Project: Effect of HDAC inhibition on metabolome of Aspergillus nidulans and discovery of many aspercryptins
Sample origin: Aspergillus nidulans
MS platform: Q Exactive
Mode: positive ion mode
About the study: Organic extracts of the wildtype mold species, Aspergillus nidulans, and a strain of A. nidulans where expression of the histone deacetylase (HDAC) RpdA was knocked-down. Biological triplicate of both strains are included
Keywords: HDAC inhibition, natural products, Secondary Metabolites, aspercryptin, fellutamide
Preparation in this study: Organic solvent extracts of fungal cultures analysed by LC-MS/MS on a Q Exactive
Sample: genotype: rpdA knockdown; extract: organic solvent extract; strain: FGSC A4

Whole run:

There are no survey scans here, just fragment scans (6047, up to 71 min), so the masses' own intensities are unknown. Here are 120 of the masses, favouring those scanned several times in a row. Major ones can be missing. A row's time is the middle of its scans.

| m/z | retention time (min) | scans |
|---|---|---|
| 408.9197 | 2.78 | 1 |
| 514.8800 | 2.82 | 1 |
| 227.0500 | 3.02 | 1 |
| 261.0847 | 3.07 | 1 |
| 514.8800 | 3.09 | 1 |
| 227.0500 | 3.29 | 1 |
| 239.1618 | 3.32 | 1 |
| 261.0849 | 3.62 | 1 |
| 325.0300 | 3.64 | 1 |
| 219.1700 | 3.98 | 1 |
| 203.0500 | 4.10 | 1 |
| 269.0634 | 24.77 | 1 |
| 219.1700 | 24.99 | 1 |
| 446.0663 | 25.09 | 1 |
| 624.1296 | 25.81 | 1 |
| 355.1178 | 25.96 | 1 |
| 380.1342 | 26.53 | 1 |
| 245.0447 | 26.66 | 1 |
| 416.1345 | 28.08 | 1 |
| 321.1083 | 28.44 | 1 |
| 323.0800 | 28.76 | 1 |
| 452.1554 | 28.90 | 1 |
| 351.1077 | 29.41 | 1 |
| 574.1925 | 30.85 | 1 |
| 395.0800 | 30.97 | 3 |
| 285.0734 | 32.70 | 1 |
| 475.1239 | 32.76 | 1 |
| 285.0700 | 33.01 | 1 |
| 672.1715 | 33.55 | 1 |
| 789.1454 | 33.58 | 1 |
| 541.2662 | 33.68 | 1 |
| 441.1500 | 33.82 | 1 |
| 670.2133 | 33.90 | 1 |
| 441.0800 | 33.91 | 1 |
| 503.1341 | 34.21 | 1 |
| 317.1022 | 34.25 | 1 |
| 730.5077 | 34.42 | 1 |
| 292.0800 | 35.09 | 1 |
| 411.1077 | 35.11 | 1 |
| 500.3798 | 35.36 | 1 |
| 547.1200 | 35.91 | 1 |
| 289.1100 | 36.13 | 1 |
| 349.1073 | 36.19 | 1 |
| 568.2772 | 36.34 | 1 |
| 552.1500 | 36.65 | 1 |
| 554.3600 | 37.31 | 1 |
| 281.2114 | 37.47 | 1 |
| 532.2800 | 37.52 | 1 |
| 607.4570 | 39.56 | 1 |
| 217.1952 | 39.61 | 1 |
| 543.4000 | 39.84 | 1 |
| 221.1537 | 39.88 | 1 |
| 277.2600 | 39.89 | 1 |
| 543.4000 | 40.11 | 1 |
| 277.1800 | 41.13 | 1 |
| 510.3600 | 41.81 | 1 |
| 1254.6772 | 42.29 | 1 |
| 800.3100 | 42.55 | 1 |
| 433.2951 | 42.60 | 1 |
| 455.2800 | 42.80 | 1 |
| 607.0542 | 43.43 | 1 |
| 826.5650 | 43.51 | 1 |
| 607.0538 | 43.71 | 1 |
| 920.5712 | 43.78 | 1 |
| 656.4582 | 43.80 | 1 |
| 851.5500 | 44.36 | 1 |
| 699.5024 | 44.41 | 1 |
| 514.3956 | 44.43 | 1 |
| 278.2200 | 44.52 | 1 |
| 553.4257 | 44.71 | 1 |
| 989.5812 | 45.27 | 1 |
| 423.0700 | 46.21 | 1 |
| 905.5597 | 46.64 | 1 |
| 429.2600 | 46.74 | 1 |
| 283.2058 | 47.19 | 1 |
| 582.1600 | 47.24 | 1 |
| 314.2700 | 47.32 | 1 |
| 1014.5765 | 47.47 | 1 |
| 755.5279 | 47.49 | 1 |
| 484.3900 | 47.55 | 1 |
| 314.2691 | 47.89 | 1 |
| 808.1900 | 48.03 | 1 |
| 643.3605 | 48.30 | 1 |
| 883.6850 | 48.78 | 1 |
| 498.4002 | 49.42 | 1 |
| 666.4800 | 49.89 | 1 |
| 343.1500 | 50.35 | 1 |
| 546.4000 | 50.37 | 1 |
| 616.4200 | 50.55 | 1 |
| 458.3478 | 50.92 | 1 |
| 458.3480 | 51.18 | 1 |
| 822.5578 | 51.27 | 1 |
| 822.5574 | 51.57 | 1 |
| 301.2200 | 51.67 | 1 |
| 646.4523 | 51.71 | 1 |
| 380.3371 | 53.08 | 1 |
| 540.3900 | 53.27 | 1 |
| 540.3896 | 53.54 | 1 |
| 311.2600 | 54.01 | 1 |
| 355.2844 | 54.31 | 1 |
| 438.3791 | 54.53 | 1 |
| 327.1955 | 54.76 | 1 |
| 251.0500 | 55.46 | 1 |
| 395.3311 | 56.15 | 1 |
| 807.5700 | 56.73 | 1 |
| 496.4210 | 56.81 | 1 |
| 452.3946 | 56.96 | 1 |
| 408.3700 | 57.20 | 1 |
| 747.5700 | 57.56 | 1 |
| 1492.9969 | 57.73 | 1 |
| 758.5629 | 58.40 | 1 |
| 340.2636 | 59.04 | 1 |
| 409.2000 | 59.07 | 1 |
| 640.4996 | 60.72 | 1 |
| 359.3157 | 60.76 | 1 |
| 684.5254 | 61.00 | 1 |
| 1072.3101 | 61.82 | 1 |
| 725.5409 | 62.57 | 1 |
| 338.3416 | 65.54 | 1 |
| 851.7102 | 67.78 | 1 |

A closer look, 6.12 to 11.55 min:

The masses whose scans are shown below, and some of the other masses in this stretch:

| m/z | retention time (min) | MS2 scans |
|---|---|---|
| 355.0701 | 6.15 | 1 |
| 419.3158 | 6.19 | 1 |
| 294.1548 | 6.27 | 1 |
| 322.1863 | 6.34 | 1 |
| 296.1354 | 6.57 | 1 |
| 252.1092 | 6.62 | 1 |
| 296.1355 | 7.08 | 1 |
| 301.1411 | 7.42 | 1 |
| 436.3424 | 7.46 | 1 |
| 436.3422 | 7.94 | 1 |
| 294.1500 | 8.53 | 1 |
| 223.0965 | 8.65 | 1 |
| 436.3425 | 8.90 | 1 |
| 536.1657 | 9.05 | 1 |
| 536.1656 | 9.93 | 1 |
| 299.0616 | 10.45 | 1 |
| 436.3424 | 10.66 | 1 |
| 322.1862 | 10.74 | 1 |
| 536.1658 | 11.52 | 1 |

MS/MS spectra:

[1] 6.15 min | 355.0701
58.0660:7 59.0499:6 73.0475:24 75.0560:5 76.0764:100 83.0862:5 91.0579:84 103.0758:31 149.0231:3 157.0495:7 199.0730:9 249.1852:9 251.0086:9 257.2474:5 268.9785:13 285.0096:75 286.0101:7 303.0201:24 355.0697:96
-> By mass alone: 103.0758 C5H11O2+, 76.0764 C3H10NO+. No formula scored well. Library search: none.

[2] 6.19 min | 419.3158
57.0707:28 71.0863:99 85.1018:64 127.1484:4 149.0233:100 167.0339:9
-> C26H43O4+; most likely C26H42O4 as [M+H]+. No structure assigned. Class: Benzene and substituted derivatives.
Assigned peaks:
- 167.0339 = C8H7O4+
- 149.0233 = C8H5O3+
- 85.1018 = C6H13+
- 71.0863 = C5H11+
- 57.0707 = C4H9+

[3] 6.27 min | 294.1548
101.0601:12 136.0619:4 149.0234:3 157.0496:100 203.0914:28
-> [M+NH4]+ of C12H20O7; probably Triethyl citrate, CCOC(=O)CC(O)(CC(=O)OCC)C(=O)OCC or a near isomer. Class: Carboxylic acids and derivatives.
Candidates for C12H20O7 [M+NH4]+, with the chance of each:
- Triethyl citrate, CCOC(=O)CC(O)(CC(=O)OCC)C(=O)OCC, p=0.43
- something else, p=0.57
Assigned peaks:
- 203.0914 = C9H15O5+ (loss of C3H9NO2)
- 157.0496 = C7H9O4+
- 101.0601 = C5H9O2+ (loss of C7H15NO5)

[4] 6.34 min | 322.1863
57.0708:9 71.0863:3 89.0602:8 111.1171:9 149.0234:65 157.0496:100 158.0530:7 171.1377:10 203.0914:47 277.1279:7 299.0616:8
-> C14H28NO7+; most likely C14H24O7 as [M+NH4]+. No structure assigned.
Candidates for C14H24O7 [M+NH4]+, with the chance of each:
- CCCCOC(=O)CC(O)(CC(=O)OCC)C(=O)OCC, p=0.14
- triethyl 2-ethoxypropane-1,2,3-tricarboxylate, CCOC(=O)CC(CC(=O)OCC)(OCC)C(=O)OCC, p=0.07
- diethyl 2-(diethoxymethyl)-3-formylbutanedioate, CCOC(=O)C(C=O)C(C(=O)OCC)C(OCC)OCC, p=0.05
- something else, p=0.74
Assigned peaks:
- 203.0914 = C9H15O5+ (loss of C5H13NO2)
- 171.1377 = C10H19O2+ (loss of C4H9NO5)
- 157.0496 = C7H9O4+
- 149.0234 = C8H5O3+
- 111.1171 = C8H15+
- 89.0602 = C4H9O2+
- 57.0708 = C4H9+

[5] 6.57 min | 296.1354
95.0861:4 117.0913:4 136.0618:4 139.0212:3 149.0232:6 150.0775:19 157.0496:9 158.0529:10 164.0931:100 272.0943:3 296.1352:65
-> C12H18N5O4+; most likely C12H17N5O4 as [M+H]+. No structure assigned. Class: Purine nucleosides.
Assigned peaks:
- 296.1352 = C12H18N5O4+ (precursor)
- 164.0931 = C7H10N5+ (loss of C5H8O4)
- 157.0496 = C7H9O4+ (loss of C5H9N5)
- 150.0775 = C6H8N5+ (loss of C6H10O4)
- 149.0232 = C8H5O3+ (loss of C4H13N5O)
- 117.0913 = C6H13O2+ (loss of C6H5N5O2)

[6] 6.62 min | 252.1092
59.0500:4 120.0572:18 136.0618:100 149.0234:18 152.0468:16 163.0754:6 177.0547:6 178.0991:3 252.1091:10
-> C10H14N5O3+; most likely C10H13N5O3 as [M+H]+. No structure assigned.
Candidates for C10H13N5O3 [M+H]+, with the chance of each:
- Deoxyadenosine, Nc1ncnc2c1ncn2C1CC(O)C(CO)O1, p=0.19
- cordycepin, Nc1ncnc2c1ncn2C1OC(CO)CC1O, p=0.12
- 5'-deoxyadenosine, CC1OC(n2cnc3c(N)ncnc32)C(O)C1O, p=0.06
- something else, p=0.63
Assigned peaks:
- 252.1091 = C10H14N5O3+ (precursor)
- 152.0468 = C6H6N3O2+ (loss of C4H8N2O)
- 136.0618 = C5H6N5+ (loss of C5H8O3)
- 59.0500 = C3H7O+ (loss of C7H7N5O2)

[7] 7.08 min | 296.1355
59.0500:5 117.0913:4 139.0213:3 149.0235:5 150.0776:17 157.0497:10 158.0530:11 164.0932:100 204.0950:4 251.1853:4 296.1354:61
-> C12H18N5O4+; most likely C12H17N5O4 as [M+H]+. No structure assigned. Class: Purine nucleosides.
Assigned peaks:
- 296.1354 = C12H18N5O4+ (precursor)
- 164.0932 = C7H10N5+ (loss of C5H8O4)
- 157.0497 = C7H9O4+ (loss of C5H9N5)
- 150.0776 = C6H8N5+ (loss of C6H10O4)
- 149.0235 = C8H5O3+ (loss of C4H13N5O)
- 59.0500 = C3H7O+

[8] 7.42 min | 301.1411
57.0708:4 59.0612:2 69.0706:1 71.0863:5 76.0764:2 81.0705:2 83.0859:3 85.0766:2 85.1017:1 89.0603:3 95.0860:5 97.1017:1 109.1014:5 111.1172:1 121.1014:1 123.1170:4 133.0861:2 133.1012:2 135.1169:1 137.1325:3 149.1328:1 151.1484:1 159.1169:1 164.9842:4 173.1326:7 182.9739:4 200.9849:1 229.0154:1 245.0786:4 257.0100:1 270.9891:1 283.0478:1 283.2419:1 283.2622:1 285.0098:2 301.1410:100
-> C16H22NaO4+; most likely C16H22O4 as [M+Na]+. No structure assigned.
Assigned peaks:
- 301.1410 = C16H22NaO4+ (precursor)
- 245.0786 = C12H14NaO4+ (loss of C4H8)
- 173.1326 = C13H17+ (loss of C3H5NaO4)
- 159.1169 = C12H15+ (loss of C4H7NaO4)
- 151.1484 = C11H19+ (loss of C5H3NaO4)
- 149.1328 = C11H17+ (loss of C5H5NaO4)
- 137.1325 = C10H17+ (loss of C6H5NaO4)
- 135.1169 = C10H15+ (loss of C6H7NaO4)
- 133.1012 = C10H13+ (loss of C6H9NaO4)
- 123.1170 = C9H15+ (loss of C7H7NaO4)
- 121.1014 = C9H13+ (loss of C7H9NaO4)
- 111.1172 = C8H15+ (loss of C8H7NaO4)
- 109.1014 = C8H13+ (loss of C8H9NaO4)
- 97.1017 = C7H13+
- 95.0860 = C7H11+
- 85.1017 = C6H13+
- 83.0859 = C6H11+
- 81.0705 = C6H9+
- 71.0863 = C5H11+
- 69.0706 = C5H9+
- 57.0708 = C4H9+

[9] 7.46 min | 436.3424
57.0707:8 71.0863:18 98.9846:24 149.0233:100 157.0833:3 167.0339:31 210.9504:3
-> C26H46NO4+; most likely C26H42O4 as [M+NH4]+. No structure assigned. Class: Benzene and substituted derivatives.
Candidates for C26H42O4 [M+NH4]+, with the chance of each:
- Dinonyl phthalate, CCCCCCCCCOC(=O)c1ccccc1C(=O)OCCCCCCCCC, p=0.11
- Octyl decyl phthalate, CCCCCCCCCCOC(=O)c1ccccc1C(=O)OCCCCCCCC, p=0.05
- 1-O-heptyl 2-O-undecyl benzene-1,2-dicarboxylate, CCCCCCCCCCCOC(=O)c1ccccc1C(=O)OCCCCCCC, p=0.04
- bis(2-ethylheptyl) benzene-1,2-dicarboxylate, CCCCCC(CC)COC(=O)c1ccccc1C(=O)OCC(CC)CCCCC, p=0.03
- something else, p=0.77
Assigned peaks:
- 167.0339 = C8H7O4+
- 149.0233 = C8H5O3+
- 71.0863 = C5H11+
- 57.0707 = C4H9+

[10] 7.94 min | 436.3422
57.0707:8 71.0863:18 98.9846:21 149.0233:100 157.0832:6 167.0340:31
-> C26H46NO4+; most likely C26H42O4 as [M+NH4]+. No structure assigned. Class: Benzene and substituted derivatives.
Candidates for C26H42O4 [M+NH4]+, with the chance of each:
- Dinonyl phthalate, CCCCCCCCCOC(=O)c1ccccc1C(=O)OCCCCCCCCC, p=0.11
- Octyl decyl phthalate, CCCCCCCCCCOC(=O)c1ccccc1C(=O)OCCCCCCCC, p=0.05
- 1-O-heptyl 2-O-undecyl benzene-1,2-dicarboxylate, CCCCCCCCCCCOC(=O)c1ccccc1C(=O)OCCCCCCC, p=0.04
- bis(2-ethylheptyl) benzene-1,2-dicarboxylate, CCCCCC(CC)COC(=O)c1ccccc1C(=O)OCC(CC)CCCCC, p=0.03
- something else, p=0.77
Assigned peaks:
- 167.0340 = C8H7O4+
- 149.0233 = C8H5O3+
- 71.0863 = C5H11+
- 57.0707 = C4H9+

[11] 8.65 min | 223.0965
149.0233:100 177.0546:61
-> [M+H]+ of C12H14O4; probably Diethyl phthalate, CCOC(=O)c1ccccc1C(=O)OCC or a near isomer.
Candidates for C12H14O4 [M+H]+, with the chance of each:
- Diethyl phthalate, CCOC(=O)c1ccccc1C(=O)OCC, p=0.43
- something else, p=0.57
Assigned peaks:
- 177.0546 = C10H9O3+ (loss of C2H6O)
- 149.0233 = C8H5O3+ (loss of C4H10O)

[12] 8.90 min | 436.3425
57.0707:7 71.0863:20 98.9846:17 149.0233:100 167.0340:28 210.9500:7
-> C26H46NO4+; most likely C26H42O4 as [M+NH4]+. No structure assigned. Class: Benzene and substituted derivatives.
Candidates for C26H42O4 [M+NH4]+, with the chance of each:
- Dinonyl phthalate, CCCCCCCCCOC(=O)c1ccccc1C(=O)OCCCCCCCCC, p=0.11
- Octyl decyl phthalate, CCCCCCCCCCOC(=O)c1ccccc1C(=O)OCCCCCCCC, p=0.05
- 1-O-heptyl 2-O-undecyl benzene-1,2-dicarboxylate, CCCCCCCCCCCOC(=O)c1ccccc1C(=O)OCCCCCCC, p=0.04
- bis(2-ethylheptyl) benzene-1,2-dicarboxylate, CCCCCC(CC)COC(=O)c1ccccc1C(=O)OCC(CC)CCCCC, p=0.03
- something else, p=0.77
Assigned peaks:
- 167.0340 = C8H7O4+
- 149.0233 = C8H5O3+
- 71.0863 = C5H11+
- 57.0707 = C4H9+

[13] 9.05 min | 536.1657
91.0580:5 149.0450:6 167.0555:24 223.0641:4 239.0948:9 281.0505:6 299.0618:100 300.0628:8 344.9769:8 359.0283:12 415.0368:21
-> Likely siloxane background ion.

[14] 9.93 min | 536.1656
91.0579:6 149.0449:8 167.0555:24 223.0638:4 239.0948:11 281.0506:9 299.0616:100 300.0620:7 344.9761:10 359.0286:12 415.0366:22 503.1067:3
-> Likely siloxane background ion.

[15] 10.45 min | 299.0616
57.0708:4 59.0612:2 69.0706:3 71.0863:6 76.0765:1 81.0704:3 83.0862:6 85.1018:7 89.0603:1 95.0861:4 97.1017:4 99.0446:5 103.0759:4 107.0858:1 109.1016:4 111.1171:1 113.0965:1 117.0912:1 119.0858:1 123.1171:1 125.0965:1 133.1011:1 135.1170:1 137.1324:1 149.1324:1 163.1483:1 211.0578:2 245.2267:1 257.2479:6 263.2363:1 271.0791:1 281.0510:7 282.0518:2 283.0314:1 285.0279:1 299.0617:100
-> Mass differences fit H2O to 281.0510. By mass alone: 99.0446 C5H7O2+, 97.1017 C7H13+, 95.0861 C7H11+, 89.0603 C4H9O2+, 85.1018 C6H13+, 83.0862 C6H11+, 81.0704 C6H9+, 76.0765 C3H10NO+, 71.0863 C5H11+, 69.0706 C5H9+. No formula scored well. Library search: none.

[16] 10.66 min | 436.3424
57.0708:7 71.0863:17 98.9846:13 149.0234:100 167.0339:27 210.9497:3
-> C26H46NO4+; most likely C26H42O4 as [M+NH4]+. No structure assigned. Class: Benzene and substituted derivatives.
Candidates for C26H42O4 [M+NH4]+, with the chance of each:
- Dinonyl phthalate, CCCCCCCCCOC(=O)c1ccccc1C(=O)OCCCCCCCCC, p=0.11
- Octyl decyl phthalate, CCCCCCCCCCOC(=O)c1ccccc1C(=O)OCCCCCCCC, p=0.05
- 1-O-heptyl 2-O-undecyl benzene-1,2-dicarboxylate, CCCCCCCCCCCOC(=O)c1ccccc1C(=O)OCCCCCCC, p=0.04
- bis(2-ethylheptyl) benzene-1,2-dicarboxylate, CCCCCC(CC)COC(=O)c1ccccc1C(=O)OCC(CC)CCCCC, p=0.03
- something else, p=0.77
Assigned peaks:
- 167.0339 = C8H7O4+
- 149.0234 = C8H5O3+
- 71.0863 = C5H11+
- 57.0708 = C4H9+

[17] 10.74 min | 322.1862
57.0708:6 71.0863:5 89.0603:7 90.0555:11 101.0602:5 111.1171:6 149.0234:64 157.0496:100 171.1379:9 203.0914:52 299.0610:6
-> C14H28NO7+; most likely C14H24O7 as [M+NH4]+. No structure assigned. Class: Carboxylic acids and derivatives.
Candidates for C14H24O7 [M+NH4]+, with the chance of each:
- CCCCOC(=O)CC(O)(CC(=O)OCC)C(=O)OCC, p=0.14
- triethyl 2-ethoxypropane-1,2,3-tricarboxylate, CCOC(=O)CC(CC(=O)OCC)(OCC)C(=O)OCC, p=0.07
- diethyl 2-(diethoxymethyl)-3-formylbutanedioate, CCOC(=O)C(C=O)C(C(=O)OCC)C(OCC)OCC, p=0.05
- something else, p=0.74
Assigned peaks:
- 203.0914 = C9H15O5+ (loss of C5H13NO2)
- 171.1379 = C10H19O2+ (loss of C4H9NO5)
- 157.0496 = C7H9O4+
- 149.0234 = C8H5O3+
- 111.1171 = C8H15+
- 101.0602 = C5H9O2+
- 89.0603 = C4H9O2+
- 71.0863 = C5H11+
- 57.0708 = C4H9+

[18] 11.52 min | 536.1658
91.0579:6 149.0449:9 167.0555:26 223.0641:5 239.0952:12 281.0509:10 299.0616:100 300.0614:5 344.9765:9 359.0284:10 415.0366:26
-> Likely siloxane background ion.

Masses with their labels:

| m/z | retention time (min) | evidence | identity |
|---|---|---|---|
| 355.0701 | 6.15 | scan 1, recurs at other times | unknown (perhaps background, or a peak's tail) |
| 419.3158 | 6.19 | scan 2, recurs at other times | probably C26H42O4 [M+H]+ (perhaps background, or a peak's tail) |
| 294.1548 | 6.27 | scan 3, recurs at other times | likely Triethyl citrate or an isomer, C12H20O7 [M+NH4]+, usually a lab contaminant (perhaps background, or a peak's tail) |
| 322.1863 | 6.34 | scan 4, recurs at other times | probably C14H24O7 [M+NH4]+ (perhaps background, or a peak's tail) |
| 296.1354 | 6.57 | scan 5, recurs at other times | probably C12H17N5O4 [M+H]+ (perhaps background, or a peak's tail) |
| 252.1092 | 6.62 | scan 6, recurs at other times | probably C10H13N5O3 [M+H]+ (perhaps background, or a peak's tail) |
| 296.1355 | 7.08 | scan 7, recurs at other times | probably C12H17N5O4 [M+H]+ (perhaps background, or a peak's tail) |
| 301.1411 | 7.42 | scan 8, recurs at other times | probably C16H22O4 [M+Na]+ (perhaps background, or a peak's tail) |
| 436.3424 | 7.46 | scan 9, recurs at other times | probably C26H42O4 [M+NH4]+ (perhaps background, or a peak's tail) |
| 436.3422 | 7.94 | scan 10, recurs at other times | probably C26H42O4 [M+NH4]+ (perhaps background, or a peak's tail) |
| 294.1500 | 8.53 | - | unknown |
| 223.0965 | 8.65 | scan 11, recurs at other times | likely Diethyl phthalate or an isomer, C12H14O4 [M+H]+, usually a lab contaminant (perhaps background, or a peak's tail) |
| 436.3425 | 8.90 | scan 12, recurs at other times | probably C26H42O4 [M+NH4]+ (perhaps background, or a peak's tail) |
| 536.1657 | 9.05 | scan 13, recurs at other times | probably a siloxane background ion (perhaps background, or a peak's tail) |
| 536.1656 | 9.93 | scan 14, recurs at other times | probably a siloxane background ion (perhaps background, or a peak's tail) |
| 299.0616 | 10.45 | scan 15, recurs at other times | unknown (perhaps background, or a peak's tail) |
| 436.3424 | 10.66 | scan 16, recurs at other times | probably C26H42O4 [M+NH4]+ (perhaps background, or a peak's tail) |
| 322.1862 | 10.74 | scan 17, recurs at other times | probably C14H24O7 [M+NH4]+ (perhaps background, or a peak's tail) |
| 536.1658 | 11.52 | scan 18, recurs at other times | probably a siloxane background ion (perhaps background, or a peak's tail) |